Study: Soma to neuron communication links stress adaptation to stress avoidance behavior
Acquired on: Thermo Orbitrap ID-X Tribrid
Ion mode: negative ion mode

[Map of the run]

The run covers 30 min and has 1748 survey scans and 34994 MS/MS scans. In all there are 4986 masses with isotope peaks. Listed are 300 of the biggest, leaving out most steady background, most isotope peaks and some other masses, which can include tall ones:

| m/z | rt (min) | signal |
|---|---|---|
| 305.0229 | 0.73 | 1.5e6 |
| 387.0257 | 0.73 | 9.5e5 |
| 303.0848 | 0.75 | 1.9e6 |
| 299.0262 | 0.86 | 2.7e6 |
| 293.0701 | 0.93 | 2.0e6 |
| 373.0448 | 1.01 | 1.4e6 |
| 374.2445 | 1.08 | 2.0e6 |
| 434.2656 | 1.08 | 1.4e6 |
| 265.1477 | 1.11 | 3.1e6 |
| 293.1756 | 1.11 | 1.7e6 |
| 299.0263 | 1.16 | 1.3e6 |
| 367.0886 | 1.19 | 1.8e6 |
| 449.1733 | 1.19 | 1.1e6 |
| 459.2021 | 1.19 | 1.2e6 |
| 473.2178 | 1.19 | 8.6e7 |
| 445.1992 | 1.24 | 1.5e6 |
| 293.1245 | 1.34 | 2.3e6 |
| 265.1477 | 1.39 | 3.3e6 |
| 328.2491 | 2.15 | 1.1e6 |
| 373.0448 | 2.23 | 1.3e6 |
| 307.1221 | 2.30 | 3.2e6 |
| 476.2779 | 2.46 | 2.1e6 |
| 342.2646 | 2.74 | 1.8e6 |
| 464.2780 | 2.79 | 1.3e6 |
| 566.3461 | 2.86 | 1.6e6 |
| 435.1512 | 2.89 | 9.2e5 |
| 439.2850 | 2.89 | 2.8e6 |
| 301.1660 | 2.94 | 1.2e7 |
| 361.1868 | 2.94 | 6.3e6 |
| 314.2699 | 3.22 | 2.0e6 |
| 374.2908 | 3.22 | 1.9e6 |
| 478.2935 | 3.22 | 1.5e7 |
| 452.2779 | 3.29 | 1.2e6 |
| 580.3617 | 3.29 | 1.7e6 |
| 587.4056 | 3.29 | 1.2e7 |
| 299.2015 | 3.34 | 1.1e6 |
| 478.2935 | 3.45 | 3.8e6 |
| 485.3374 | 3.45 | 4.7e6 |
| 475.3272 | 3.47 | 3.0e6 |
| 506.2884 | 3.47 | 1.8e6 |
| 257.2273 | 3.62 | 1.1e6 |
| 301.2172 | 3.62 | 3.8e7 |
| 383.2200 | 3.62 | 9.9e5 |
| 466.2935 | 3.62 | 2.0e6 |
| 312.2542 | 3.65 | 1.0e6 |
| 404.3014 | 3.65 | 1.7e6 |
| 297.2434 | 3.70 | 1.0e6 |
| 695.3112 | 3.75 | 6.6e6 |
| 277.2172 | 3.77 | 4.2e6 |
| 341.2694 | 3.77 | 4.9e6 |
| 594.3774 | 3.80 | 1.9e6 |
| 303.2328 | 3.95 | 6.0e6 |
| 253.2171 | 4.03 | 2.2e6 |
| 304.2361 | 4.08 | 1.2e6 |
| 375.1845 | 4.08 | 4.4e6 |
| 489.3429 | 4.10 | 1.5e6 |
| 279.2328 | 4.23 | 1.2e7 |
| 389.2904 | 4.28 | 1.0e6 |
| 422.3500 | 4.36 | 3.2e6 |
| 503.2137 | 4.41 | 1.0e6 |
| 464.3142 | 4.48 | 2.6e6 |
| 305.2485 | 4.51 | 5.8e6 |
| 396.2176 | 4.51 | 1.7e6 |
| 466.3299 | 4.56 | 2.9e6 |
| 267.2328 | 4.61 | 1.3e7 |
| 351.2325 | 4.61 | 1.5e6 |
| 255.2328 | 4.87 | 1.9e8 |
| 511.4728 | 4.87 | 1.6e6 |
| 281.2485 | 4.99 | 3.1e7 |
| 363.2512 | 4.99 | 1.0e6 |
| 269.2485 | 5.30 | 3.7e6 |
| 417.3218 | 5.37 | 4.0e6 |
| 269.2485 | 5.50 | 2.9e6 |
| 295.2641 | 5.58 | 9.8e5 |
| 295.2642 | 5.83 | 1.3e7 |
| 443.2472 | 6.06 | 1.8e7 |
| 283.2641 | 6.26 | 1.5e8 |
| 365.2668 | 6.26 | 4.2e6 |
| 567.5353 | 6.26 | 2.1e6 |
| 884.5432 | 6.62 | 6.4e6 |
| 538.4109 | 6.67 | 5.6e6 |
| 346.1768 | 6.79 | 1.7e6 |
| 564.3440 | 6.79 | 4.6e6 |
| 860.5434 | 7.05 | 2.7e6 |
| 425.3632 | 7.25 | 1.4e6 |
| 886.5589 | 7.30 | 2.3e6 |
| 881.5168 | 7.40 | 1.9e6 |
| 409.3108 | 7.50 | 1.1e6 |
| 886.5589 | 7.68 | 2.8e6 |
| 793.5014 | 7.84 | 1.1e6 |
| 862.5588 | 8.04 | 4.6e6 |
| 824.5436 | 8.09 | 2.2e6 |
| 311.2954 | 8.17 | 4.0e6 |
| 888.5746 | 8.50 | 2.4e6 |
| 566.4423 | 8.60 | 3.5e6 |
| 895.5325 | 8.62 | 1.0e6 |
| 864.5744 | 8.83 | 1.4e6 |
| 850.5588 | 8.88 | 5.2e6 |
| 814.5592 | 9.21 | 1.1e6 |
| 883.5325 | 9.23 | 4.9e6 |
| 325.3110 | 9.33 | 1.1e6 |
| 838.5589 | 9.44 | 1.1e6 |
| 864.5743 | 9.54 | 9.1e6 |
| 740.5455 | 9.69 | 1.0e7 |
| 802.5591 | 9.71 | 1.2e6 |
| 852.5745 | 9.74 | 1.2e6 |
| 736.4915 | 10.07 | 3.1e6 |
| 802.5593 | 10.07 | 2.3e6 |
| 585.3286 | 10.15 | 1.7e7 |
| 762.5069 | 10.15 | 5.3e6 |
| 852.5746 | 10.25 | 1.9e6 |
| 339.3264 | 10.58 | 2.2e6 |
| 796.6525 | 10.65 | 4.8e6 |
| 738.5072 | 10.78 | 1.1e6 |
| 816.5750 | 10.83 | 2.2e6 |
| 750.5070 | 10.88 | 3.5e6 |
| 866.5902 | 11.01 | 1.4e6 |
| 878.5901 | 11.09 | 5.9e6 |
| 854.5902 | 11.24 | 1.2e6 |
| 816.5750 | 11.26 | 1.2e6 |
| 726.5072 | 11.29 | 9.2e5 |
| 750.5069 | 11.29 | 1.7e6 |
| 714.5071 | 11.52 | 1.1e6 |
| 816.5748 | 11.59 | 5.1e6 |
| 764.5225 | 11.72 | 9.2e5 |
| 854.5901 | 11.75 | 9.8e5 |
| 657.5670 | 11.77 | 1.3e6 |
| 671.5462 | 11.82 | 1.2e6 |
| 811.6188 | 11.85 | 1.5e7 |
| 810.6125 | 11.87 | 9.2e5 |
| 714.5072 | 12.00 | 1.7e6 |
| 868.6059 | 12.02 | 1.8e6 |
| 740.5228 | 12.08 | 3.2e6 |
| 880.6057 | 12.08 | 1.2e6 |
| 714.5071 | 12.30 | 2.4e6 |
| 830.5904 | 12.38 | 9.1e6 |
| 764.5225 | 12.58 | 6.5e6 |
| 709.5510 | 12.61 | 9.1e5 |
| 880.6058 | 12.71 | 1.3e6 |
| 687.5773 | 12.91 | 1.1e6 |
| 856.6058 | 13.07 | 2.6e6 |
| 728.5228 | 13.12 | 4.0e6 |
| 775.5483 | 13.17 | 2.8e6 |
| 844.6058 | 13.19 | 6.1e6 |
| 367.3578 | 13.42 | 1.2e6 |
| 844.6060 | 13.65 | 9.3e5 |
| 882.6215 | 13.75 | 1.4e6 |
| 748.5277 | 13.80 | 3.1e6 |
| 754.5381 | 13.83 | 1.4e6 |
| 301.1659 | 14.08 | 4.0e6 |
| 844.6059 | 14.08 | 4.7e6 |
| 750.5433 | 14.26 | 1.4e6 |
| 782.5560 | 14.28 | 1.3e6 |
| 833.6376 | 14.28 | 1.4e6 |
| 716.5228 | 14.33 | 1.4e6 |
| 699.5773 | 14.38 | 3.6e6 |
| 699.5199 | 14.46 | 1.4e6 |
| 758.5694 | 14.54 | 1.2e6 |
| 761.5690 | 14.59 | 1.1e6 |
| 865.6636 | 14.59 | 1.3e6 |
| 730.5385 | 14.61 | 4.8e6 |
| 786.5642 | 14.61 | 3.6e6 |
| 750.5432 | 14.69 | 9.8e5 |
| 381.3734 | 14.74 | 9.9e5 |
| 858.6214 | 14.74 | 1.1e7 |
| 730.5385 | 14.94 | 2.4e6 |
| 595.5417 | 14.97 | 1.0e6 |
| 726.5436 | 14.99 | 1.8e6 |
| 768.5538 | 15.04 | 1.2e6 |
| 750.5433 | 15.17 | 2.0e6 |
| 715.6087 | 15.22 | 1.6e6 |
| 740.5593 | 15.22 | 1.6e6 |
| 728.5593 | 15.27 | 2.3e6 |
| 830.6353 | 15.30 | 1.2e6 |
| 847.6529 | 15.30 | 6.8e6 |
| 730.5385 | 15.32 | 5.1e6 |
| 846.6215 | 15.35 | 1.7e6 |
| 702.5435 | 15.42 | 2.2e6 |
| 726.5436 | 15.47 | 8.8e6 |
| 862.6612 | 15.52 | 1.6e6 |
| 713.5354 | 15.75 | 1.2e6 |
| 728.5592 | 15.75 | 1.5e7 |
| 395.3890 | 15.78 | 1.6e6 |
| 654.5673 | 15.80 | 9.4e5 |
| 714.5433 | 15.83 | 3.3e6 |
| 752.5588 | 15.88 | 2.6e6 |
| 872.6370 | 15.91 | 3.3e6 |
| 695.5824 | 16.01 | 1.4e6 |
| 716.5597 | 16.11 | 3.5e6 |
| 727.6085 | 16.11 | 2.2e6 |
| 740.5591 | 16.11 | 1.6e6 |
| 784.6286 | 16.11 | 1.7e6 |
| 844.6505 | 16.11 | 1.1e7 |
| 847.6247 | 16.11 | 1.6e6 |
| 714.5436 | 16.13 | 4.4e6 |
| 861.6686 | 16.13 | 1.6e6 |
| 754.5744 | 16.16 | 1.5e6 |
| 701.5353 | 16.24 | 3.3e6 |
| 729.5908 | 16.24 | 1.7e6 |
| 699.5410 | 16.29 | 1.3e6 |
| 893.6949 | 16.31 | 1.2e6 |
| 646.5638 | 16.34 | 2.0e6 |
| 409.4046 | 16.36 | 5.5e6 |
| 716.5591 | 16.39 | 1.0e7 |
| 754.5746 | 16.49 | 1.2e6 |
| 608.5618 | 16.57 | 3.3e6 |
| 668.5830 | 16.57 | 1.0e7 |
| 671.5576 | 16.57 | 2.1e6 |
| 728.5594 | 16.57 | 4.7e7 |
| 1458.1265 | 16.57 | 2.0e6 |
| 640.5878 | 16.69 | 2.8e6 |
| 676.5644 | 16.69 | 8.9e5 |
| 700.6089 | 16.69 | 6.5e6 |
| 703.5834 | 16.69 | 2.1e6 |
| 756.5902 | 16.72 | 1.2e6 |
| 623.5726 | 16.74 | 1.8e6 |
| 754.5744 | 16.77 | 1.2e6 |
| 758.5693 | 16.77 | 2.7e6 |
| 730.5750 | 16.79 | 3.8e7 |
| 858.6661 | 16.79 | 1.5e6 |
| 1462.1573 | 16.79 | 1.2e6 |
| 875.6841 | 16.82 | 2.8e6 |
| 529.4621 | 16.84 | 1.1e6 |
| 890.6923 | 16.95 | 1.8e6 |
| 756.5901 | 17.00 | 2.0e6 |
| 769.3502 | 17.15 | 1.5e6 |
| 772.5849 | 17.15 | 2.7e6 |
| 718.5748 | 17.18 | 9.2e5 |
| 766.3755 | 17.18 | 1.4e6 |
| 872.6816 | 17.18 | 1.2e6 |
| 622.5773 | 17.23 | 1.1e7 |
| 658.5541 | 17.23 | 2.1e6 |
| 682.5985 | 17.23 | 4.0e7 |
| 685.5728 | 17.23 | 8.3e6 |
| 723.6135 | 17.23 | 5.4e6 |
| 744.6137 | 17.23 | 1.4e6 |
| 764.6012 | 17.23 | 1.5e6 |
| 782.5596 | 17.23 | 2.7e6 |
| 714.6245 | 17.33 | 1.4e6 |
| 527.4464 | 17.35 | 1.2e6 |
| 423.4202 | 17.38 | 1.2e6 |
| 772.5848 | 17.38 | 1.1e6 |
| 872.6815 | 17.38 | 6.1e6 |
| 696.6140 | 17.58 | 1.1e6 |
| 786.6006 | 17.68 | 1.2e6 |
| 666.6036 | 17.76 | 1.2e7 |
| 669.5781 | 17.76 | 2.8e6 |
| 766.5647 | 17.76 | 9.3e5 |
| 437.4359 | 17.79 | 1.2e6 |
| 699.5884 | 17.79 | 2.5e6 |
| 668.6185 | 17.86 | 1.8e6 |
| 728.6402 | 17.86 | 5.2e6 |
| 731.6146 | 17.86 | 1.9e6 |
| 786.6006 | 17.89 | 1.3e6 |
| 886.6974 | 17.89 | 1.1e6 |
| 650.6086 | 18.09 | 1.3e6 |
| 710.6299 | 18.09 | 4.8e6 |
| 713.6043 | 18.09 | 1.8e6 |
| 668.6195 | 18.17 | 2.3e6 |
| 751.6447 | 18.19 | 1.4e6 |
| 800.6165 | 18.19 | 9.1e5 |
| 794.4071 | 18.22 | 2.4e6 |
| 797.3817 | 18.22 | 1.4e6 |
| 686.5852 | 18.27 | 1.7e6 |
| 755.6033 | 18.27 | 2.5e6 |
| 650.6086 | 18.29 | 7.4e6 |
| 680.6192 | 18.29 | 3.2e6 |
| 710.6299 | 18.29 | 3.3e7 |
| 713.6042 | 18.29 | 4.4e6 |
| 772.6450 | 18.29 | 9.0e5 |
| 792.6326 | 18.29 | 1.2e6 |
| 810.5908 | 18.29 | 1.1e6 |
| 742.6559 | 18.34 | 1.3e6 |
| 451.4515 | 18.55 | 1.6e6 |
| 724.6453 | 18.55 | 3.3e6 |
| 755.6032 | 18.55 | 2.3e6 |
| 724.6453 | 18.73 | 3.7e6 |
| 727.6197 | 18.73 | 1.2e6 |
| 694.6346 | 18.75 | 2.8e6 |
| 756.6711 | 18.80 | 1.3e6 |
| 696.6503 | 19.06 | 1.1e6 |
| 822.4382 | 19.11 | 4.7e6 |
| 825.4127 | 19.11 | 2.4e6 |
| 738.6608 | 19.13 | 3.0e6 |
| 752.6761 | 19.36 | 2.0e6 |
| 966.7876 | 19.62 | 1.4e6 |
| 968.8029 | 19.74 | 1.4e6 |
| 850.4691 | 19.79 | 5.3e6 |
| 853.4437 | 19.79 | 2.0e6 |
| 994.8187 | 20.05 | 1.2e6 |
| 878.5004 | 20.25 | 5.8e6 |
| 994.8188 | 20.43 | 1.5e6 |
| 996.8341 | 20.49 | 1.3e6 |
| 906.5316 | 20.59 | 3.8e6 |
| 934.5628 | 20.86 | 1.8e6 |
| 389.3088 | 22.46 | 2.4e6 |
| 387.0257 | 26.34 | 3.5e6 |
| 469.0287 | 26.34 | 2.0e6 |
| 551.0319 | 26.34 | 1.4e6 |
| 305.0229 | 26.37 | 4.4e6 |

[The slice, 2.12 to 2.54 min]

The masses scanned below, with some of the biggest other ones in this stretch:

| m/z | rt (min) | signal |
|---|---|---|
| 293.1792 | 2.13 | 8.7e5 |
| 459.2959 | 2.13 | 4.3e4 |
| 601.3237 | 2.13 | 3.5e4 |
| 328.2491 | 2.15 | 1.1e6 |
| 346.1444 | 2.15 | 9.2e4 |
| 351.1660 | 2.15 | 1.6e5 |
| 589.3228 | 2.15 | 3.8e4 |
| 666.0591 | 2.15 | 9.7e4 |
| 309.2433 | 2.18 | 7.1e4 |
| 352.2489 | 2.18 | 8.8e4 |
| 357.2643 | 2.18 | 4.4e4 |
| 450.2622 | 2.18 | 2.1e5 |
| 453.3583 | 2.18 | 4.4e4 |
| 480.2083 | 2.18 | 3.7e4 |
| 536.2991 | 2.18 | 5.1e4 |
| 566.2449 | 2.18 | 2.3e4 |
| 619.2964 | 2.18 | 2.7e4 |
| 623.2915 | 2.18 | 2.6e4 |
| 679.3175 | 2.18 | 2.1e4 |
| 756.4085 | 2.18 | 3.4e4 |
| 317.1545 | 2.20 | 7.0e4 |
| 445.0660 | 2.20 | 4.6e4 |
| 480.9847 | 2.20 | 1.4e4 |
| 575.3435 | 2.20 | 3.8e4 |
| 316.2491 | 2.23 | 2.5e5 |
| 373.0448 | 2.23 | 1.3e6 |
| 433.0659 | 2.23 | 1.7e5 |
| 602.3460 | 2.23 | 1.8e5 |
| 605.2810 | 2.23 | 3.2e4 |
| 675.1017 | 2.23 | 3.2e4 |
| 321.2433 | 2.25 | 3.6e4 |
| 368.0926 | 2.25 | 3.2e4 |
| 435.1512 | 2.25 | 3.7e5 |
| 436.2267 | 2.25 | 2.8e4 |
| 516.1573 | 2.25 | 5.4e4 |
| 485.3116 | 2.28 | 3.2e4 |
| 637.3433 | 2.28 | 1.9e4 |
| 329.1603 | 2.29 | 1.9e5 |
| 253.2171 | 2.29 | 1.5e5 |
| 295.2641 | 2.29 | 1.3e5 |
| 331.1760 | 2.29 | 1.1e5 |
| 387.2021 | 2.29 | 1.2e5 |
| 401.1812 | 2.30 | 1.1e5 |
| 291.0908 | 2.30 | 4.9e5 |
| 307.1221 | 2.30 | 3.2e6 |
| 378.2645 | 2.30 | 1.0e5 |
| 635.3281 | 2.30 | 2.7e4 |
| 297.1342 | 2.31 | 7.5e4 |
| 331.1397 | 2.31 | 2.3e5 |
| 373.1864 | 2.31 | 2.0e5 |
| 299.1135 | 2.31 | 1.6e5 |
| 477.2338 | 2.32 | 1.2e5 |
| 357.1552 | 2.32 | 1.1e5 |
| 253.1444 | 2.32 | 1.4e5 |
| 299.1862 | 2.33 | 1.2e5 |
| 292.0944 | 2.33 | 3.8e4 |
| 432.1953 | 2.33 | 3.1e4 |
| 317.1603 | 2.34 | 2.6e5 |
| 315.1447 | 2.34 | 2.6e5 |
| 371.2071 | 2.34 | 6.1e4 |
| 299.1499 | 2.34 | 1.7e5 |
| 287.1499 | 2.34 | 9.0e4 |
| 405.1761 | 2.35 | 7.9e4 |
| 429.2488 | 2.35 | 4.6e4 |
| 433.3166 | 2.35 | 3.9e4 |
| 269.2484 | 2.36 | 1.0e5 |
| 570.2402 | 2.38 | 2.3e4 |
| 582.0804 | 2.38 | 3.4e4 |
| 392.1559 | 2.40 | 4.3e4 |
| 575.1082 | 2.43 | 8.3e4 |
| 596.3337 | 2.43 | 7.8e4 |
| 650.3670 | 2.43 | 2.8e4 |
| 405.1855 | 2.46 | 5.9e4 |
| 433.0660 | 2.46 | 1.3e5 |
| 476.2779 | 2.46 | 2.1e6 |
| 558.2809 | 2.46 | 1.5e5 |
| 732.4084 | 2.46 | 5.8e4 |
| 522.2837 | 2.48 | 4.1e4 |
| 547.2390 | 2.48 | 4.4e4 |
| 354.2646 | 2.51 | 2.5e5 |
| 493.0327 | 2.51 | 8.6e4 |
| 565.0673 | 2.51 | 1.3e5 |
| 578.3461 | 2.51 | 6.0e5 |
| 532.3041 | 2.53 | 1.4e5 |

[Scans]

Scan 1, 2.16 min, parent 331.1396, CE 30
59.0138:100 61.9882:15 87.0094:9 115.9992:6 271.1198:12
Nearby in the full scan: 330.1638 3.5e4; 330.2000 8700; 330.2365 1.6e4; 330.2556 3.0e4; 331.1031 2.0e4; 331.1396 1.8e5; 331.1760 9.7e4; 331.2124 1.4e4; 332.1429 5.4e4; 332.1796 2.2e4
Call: Ion formula C15H23O8-; adduct and structure open. Confidence 0.99.
Fragment ions: 59.0138 = C2H3O2-; 87.0094 = C3H3O3-

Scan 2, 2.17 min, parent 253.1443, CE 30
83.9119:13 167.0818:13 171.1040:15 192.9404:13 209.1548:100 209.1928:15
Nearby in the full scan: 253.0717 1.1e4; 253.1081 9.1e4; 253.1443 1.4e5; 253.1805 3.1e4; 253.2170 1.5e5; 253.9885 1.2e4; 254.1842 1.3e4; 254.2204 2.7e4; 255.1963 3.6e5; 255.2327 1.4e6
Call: Likely formula C14H22O4 ([M-H]-, ion C14H21O4-). Confidence 0.96.
Fragment ions: 209.1548 = C13H21O2- loss of CO2
Ranked candidates for C14H22O4 [M-H]-: C=C1C(=O)OC(CCCCCCCC)C1C(=O)O, p=0.29; 4-methyl-2-octyl-5-oxo-2H-furan-3-carboxylic acid, CCCCCCCCC1OC(=O)C(C)=C1C(=O)O, p=0.04; other, p=0.67

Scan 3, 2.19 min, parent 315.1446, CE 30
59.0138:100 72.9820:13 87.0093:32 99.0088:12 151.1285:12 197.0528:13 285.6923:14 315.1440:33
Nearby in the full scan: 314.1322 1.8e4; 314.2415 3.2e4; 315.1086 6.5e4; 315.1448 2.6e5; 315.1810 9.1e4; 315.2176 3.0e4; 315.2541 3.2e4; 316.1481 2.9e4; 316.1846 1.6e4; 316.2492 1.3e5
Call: Ion formula C15H23O7-; adduct and structure open. A better scan would help confirm this. Confidence 0.93.
Fragment ions: 59.0138 = C2H3O2-; 87.0093 = C3H3O3-; 99.0088 = C4H3O3-; 315.1440 = precursor

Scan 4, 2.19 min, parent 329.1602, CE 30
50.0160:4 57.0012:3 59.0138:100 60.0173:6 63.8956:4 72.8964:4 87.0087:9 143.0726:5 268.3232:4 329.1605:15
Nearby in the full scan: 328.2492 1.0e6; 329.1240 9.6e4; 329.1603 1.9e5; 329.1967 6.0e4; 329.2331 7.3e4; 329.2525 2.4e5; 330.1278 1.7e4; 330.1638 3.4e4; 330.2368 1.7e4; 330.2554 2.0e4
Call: Ion formula C16H25O7-; adduct and structure open. This ion alone may not settle the call. Confidence 0.94.
Fragment ions: 59.0138 = C2H3O2-; 87.0087 = C3H3O3-; 329.1605 = precursor

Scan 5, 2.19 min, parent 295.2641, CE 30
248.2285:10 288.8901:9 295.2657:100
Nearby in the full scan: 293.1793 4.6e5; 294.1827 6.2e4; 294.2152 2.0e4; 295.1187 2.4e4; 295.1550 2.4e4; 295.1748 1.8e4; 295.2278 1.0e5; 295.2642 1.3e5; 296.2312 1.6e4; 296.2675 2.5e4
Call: Best ion formula, uncertain: C19H35O2-. This ion alone may not settle the call. The spectrum may be mixed.

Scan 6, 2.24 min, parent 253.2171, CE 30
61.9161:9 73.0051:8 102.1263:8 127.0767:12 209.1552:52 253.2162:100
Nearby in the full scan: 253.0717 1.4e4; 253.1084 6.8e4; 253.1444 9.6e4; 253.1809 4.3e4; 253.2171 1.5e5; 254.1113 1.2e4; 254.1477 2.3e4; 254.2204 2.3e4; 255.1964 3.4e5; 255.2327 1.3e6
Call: Ion formula C16H29O2-; adduct and structure open. Confidence 1.00.
Fragment ions: 127.0767 = C7H11O2-; 209.1552 = C13H21O2- loss of C3H8; 253.2162 = precursor

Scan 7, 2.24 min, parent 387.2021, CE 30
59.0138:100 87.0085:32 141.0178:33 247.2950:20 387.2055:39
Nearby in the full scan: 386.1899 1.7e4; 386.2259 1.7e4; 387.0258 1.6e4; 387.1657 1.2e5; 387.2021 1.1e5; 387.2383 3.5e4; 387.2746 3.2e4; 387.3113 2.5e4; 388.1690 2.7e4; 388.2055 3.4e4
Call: Best ion formula, uncertain: C19H31O8-. Confidence 0.88. The spectrum may be mixed.
Fragment ions: 59.0138 = C2H3O2-; 87.0085 = C3H3O3-; 387.2055 = precursor

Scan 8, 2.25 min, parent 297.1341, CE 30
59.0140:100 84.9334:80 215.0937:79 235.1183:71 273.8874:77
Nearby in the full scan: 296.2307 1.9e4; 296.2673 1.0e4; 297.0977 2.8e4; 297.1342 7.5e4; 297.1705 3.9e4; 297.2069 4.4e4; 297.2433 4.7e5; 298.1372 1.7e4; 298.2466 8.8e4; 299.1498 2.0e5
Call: Best ion formula, uncertain: C15H21O6-. A better scan would help confirm this. The spectrum may be mixed.

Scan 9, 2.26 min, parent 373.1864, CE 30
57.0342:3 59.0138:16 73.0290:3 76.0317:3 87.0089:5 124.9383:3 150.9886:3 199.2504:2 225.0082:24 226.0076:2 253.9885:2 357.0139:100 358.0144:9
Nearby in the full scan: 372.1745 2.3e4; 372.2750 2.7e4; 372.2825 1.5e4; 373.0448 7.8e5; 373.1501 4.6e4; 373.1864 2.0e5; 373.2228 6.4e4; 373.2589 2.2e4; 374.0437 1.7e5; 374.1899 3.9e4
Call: Best ion formula, uncertain: C18H29O8-. A better scan would help confirm this. Much of the strong signal is not assigned to this ion. The spectrum may be mixed.

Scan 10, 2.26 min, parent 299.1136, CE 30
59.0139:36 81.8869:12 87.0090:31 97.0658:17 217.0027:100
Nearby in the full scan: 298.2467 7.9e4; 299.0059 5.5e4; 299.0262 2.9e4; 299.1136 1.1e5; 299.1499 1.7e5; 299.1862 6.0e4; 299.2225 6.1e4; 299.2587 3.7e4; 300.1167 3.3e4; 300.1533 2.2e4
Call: Unassigned. The spectrum may be mixed.

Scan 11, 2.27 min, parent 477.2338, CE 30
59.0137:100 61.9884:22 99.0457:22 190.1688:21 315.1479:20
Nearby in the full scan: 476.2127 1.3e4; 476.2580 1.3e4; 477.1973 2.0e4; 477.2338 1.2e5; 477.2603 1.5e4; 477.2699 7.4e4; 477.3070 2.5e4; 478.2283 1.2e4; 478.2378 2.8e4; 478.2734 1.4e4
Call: Best ion formula, uncertain: C22H37O11-. Confidence 0.84. The spectrum may be mixed.
Fragment ions: 59.0137 = C2H3O2-; 99.0457 = C5H7O2-

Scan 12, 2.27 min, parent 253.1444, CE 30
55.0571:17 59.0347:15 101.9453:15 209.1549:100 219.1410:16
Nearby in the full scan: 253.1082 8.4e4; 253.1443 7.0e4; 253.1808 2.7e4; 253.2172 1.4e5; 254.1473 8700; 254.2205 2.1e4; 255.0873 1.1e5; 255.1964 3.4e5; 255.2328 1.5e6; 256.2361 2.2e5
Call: Likely formula C14H22O4 ([M-H]-, ion C14H21O4-). Confidence 0.78. The spectrum may be mixed.
Fragment ions: 209.1549 = C13H21O2- loss of CO2
Ranked candidates for C14H22O4 [M-H]-: C=C1C(=O)OC(CCCCCCCC)C1C(=O)O, p=0.26; 4-methyl-2-octyl-5-oxo-2H-furan-3-carboxylic acid, CCCCCCCCC1OC(=O)C(C)=C1C(=O)O, p=0.03; other, p=0.71

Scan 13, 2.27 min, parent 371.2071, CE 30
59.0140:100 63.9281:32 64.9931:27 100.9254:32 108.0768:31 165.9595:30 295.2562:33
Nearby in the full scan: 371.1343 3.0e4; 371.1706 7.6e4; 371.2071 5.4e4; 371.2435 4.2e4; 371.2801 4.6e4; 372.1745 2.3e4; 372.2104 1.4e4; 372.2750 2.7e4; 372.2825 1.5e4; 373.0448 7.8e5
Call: Best ion formula, uncertain: C19H31O7-. Much of the strong signal is not assigned to this ion. The spectrum may be mixed.

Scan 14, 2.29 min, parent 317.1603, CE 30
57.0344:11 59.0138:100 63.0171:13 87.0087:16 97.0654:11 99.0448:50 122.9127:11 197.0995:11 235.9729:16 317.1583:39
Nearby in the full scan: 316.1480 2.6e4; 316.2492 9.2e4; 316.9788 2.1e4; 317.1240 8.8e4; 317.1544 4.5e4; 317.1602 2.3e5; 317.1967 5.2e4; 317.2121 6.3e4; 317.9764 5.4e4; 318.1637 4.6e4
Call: Best ion formula, uncertain: C15H25O7-. Confidence 0.84. The spectrum may be mixed.
Fragment ions: 57.0344 = C3H5O-; 59.0138 = C2H3O2-; 87.0087 = C3H3O3-; 97.0654 = C6H9O-; 99.0448 = C5H7O2-; 317.1583 = precursor

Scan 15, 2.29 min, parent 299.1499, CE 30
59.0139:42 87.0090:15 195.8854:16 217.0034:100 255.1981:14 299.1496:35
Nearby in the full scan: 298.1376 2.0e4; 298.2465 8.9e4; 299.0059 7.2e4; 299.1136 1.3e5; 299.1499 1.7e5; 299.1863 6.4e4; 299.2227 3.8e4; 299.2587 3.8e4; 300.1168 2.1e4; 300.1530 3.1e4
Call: Best ion formula, uncertain: C15H23O6-. This ion alone may not settle the call. The spectrum may be mixed.

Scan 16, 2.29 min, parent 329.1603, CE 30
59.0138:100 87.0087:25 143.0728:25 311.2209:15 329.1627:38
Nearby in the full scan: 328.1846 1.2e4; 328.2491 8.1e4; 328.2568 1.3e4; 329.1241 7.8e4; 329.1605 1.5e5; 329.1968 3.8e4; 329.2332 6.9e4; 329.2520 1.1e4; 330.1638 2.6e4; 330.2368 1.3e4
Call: Best ion formula, uncertain: C16H25O7-. A better scan would help confirm this. Confidence 0.72. The spectrum may be mixed.
Fragment ions: 59.0138 = C2H3O2-; 87.0087 = C3H3O3-; 329.1627 = precursor

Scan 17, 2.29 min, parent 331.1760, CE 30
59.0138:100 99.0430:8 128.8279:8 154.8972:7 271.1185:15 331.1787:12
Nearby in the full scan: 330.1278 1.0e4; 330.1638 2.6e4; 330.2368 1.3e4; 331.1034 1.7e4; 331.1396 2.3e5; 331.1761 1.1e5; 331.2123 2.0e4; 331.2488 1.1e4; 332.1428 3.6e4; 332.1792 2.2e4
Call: Ion formula C16H27O7-; adduct and structure open. A better scan would help confirm this. Confidence 0.96. The spectrum may be mixed.
Fragment ions: 59.0138 = C2H3O2-; 271.1185 = C13H19O6- loss of C3H8O; 331.1787 = precursor

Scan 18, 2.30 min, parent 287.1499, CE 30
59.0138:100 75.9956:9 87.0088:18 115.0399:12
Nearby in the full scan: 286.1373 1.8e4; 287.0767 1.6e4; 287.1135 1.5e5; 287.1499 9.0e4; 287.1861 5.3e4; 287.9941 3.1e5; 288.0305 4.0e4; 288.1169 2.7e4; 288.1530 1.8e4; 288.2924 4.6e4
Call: Best ion formula, uncertain: C14H23O6-. Confidence 0.80. The spectrum may be mixed.
Fragment ions: 59.0138 = C2H3O2-; 87.0088 = C3H3O3-; 115.0399 = C5H7O3-

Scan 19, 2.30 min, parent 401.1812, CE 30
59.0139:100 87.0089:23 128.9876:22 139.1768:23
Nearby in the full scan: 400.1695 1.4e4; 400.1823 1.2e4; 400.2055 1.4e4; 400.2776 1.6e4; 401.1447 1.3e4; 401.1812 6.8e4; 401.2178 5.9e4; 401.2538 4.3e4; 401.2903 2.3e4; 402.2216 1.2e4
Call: Best ion formula, uncertain: C19H29O9-. Confidence 0.85. The spectrum may be mixed.
Fragment ions: 59.0139 = C2H3O2-; 87.0089 = C3H3O3-

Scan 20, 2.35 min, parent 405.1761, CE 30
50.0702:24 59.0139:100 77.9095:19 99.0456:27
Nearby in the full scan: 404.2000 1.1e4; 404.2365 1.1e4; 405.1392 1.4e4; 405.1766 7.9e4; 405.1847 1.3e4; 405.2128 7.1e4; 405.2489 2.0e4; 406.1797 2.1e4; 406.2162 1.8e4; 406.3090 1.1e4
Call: Ion formula C18H29O10-; adduct and structure open. Confidence 0.92.
Fragment ions: 59.0139 = C2H3O2-; 99.0456 = C5H7O2-

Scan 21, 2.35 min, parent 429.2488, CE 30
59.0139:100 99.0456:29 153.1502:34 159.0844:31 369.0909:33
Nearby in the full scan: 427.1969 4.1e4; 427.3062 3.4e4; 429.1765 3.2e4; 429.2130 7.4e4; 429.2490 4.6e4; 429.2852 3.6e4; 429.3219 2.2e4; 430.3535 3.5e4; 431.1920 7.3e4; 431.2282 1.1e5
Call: Ion formula C22H37O8-; adduct and structure open. Confidence 0.91.
Fragment ions: 59.0139 = C2H3O2-; 99.0456 = C5H7O2-

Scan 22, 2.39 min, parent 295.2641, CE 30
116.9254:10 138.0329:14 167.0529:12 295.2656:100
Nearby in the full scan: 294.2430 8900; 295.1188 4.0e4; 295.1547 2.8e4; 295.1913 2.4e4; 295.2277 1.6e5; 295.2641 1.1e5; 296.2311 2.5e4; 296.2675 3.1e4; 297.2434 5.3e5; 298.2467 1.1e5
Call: Ion formula C19H35O2-; adduct and structure open. A better scan would help confirm this. The spectrum may be mixed.

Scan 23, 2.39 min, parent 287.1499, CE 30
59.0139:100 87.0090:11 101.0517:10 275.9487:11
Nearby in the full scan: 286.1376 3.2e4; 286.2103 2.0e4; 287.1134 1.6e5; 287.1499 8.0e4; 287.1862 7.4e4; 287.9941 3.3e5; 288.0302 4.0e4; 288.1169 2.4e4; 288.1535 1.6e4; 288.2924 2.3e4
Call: Likely formula C14H24O6 ([M-H]-, ion C14H23O6-). Confidence 0.71. The spectrum may be mixed.
Fragment ions: 59.0139 = C2H3O2-; 87.0090 = C3H3O3-

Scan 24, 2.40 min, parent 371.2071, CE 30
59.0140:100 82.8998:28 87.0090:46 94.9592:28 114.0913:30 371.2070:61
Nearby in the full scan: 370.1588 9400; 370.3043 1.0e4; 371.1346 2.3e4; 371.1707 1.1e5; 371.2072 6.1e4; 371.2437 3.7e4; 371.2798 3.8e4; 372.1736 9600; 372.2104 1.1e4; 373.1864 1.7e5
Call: Ion formula C19H31O7-; adduct and structure open. Confidence 0.93.
Fragment ions: 59.0140 = C2H3O2-; 87.0090 = C3H3O3-; 371.2070 = precursor

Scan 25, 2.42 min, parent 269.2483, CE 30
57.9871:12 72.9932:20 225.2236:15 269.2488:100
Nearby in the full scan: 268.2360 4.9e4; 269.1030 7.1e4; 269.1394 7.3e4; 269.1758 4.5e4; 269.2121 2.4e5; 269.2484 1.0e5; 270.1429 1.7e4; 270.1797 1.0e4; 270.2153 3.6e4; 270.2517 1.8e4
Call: Ion formula C17H33O2-; adduct and structure open. A better scan would help confirm this. The spectrum may be mixed.

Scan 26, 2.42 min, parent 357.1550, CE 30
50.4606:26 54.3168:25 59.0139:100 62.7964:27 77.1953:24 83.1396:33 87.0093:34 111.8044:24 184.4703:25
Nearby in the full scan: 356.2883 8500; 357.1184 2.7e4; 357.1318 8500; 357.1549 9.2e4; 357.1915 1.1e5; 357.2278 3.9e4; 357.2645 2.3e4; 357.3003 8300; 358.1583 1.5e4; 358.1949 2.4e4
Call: Ion formula C17H25O8-; adduct and structure open. Much of the strong signal is not assigned to this ion. The spectrum may be mixed.

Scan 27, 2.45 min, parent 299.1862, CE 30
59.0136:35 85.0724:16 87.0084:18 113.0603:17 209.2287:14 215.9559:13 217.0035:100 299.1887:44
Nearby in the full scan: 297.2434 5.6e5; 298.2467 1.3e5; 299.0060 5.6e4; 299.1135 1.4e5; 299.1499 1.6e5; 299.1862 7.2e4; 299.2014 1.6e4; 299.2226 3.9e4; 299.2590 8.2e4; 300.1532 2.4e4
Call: Best ion formula, uncertain: C16H27O5-. A better scan would help confirm this. The spectrum may be mixed.

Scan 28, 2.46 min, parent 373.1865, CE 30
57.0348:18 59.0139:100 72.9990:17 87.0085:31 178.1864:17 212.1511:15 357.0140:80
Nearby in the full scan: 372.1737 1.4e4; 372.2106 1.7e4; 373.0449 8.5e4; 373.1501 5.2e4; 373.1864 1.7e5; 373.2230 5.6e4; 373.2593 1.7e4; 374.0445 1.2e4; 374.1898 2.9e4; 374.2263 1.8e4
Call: Best ion formula, uncertain: C18H29O8-. A better scan would help confirm this. Confidence 0.88. The spectrum may be mixed.
Fragment ions: 57.0348 = C3H5O-; 59.0139 = C2H3O2-; 87.0085 = C3H3O3-

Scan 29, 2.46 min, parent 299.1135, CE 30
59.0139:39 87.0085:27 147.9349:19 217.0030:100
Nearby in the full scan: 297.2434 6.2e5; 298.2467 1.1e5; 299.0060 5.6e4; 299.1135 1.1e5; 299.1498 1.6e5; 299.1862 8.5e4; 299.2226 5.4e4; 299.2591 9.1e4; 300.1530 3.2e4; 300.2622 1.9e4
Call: Ion formula C14H19O7-; adduct and structure open. This ion alone may not settle the call. The spectrum may be mixed.

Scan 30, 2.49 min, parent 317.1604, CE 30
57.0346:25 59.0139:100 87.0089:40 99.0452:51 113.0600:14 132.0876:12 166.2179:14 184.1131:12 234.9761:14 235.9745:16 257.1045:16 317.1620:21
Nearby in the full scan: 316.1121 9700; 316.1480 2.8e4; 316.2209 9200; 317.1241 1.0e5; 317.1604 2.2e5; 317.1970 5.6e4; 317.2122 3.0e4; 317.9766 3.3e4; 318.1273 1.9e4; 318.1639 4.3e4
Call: Ion formula C15H25O7-; adduct and structure open. Confidence 0.92.
Fragment ions: 57.0346 = C3H5O-; 59.0139 = C2H3O2-; 87.0089 = C3H3O3-; 99.0452 = C5H7O2-; 113.0600 = C6H9O2-; 317.1620 = precursor

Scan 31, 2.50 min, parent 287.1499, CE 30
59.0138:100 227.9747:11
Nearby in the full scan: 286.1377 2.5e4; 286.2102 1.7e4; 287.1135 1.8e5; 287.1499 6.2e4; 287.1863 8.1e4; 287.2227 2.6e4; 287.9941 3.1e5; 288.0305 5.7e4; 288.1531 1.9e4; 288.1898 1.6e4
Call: Ion formula C14H23O6-; adduct and structure open. A better scan would help confirm this. Confidence 0.97. The spectrum may be mixed.
Fragment ions: 59.0138 = C2H3O2-

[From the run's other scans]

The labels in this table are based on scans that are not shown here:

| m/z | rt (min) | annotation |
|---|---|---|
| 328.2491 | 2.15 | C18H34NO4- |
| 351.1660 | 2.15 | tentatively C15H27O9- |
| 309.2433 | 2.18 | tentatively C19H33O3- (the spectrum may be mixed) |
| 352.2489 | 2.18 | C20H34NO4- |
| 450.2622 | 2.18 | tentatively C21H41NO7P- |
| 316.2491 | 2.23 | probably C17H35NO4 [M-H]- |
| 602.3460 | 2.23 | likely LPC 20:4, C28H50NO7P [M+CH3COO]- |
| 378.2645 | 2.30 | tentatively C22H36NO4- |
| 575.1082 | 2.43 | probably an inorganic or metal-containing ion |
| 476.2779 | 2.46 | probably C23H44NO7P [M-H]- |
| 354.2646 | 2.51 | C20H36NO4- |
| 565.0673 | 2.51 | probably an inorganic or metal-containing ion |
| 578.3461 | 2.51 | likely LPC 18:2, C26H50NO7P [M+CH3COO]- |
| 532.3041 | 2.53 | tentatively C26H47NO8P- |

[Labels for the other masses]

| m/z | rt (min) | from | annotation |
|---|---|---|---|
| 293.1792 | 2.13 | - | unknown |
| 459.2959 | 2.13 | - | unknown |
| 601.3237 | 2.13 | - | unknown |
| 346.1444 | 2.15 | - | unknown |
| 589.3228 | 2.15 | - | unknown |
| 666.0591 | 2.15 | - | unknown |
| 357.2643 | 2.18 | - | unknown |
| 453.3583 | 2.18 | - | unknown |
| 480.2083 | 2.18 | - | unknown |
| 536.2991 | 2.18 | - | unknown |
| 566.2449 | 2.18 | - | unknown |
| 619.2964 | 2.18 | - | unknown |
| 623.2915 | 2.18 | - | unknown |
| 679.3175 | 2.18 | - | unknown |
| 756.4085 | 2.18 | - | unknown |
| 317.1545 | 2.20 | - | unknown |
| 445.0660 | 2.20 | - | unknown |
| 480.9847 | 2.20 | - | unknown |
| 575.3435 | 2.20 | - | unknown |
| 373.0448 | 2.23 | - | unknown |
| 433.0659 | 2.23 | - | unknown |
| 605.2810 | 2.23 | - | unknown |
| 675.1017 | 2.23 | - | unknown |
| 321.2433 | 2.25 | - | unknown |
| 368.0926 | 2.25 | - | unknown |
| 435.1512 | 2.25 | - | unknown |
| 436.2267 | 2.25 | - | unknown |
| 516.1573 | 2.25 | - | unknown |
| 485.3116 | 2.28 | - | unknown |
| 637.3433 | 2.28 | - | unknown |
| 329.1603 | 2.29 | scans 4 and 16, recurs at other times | probably C16H25O7- (perhaps background, or a peak's tail) |
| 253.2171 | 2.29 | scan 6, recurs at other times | C16H29O2- (perhaps background, or a peak's tail) |
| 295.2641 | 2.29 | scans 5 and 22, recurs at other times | tentatively C19H35O2- (the spectrum may be mixed) (perhaps background, or a peak's tail) |
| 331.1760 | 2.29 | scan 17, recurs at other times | probably C16H27O7- (the spectrum may be mixed) (perhaps background, or a peak's tail) |
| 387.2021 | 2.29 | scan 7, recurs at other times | tentatively C19H31O8- (the spectrum may be mixed) (perhaps background, or a peak's tail) |
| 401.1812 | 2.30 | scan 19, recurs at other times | tentatively C19H29O9- (the spectrum may be mixed) (perhaps background, or a peak's tail) |
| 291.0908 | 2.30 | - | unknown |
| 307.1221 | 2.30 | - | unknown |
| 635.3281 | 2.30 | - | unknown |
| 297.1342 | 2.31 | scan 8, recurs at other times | tentatively C15H21O6- (the spectrum may be mixed) (perhaps background, or a peak's tail) |
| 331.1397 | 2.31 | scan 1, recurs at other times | C15H23O8- (perhaps background, or a peak's tail) |
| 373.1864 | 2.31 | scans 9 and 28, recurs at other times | tentatively C18H29O8- (the spectrum may be mixed) (perhaps background, or a peak's tail) |
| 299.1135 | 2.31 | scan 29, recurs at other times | probably C14H19O7- (the spectrum may be mixed) (perhaps background, or a peak's tail) |
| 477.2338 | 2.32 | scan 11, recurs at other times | tentatively C22H37O11- (the spectrum may be mixed) (perhaps background, or a peak's tail) |
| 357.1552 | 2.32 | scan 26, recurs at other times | probably C17H25O8- (the spectrum may be mixed) (perhaps background, or a peak's tail) |
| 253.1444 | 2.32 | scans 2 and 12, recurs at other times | probably C14H22O4 [M-H]- (perhaps background, or a peak's tail) |
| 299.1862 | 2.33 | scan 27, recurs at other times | tentatively C16H27O5- (the spectrum may be mixed) (perhaps background, or a peak's tail) |
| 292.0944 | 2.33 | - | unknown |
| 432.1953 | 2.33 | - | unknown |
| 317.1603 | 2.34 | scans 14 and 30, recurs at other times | tentatively C15H25O7- (the spectrum may be mixed) (perhaps background, or a peak's tail) |
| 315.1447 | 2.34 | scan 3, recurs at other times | probably C15H23O7- (perhaps background, or a peak's tail) |
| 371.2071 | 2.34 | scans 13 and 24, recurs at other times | tentatively C19H31O7- (the spectrum may be mixed) (perhaps background, or a peak's tail) |
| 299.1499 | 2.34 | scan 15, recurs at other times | tentatively C15H23O6- (the spectrum may be mixed) (perhaps background, or a peak's tail) |
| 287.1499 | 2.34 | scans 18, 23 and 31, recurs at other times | probably C14H24O6 [M-H]- (the spectrum may be mixed) (perhaps background, or a peak's tail) |
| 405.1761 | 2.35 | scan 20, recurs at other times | C18H29O10- (perhaps background, or a peak's tail) |
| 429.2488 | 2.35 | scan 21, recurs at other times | C22H37O8- (perhaps background, or a peak's tail) |
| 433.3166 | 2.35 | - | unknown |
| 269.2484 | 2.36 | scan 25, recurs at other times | probably C17H33O2- (the spectrum may be mixed) (perhaps background, or a peak's tail) |
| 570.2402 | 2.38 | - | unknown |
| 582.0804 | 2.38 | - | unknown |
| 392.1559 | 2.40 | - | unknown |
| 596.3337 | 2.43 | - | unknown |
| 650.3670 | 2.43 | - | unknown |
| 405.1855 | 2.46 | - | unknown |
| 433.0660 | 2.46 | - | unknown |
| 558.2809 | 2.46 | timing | probably [M-H+CH3COONa]- of the molecule that gives 476.2779 (C23H44NO7P) |
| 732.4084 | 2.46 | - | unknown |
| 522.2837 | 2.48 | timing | probably [M+HCOO]- of the molecule that gives 476.2779 (C23H44NO7P) |
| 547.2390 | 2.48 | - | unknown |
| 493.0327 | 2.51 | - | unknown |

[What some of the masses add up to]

- At 2.46 min, 3 masses probably come from one molecule, C23H44NO7P: 476.2779 [M-H]-, 522.2837 [M+HCOO]- and 558.2809 [M-H+CH3COONa]-.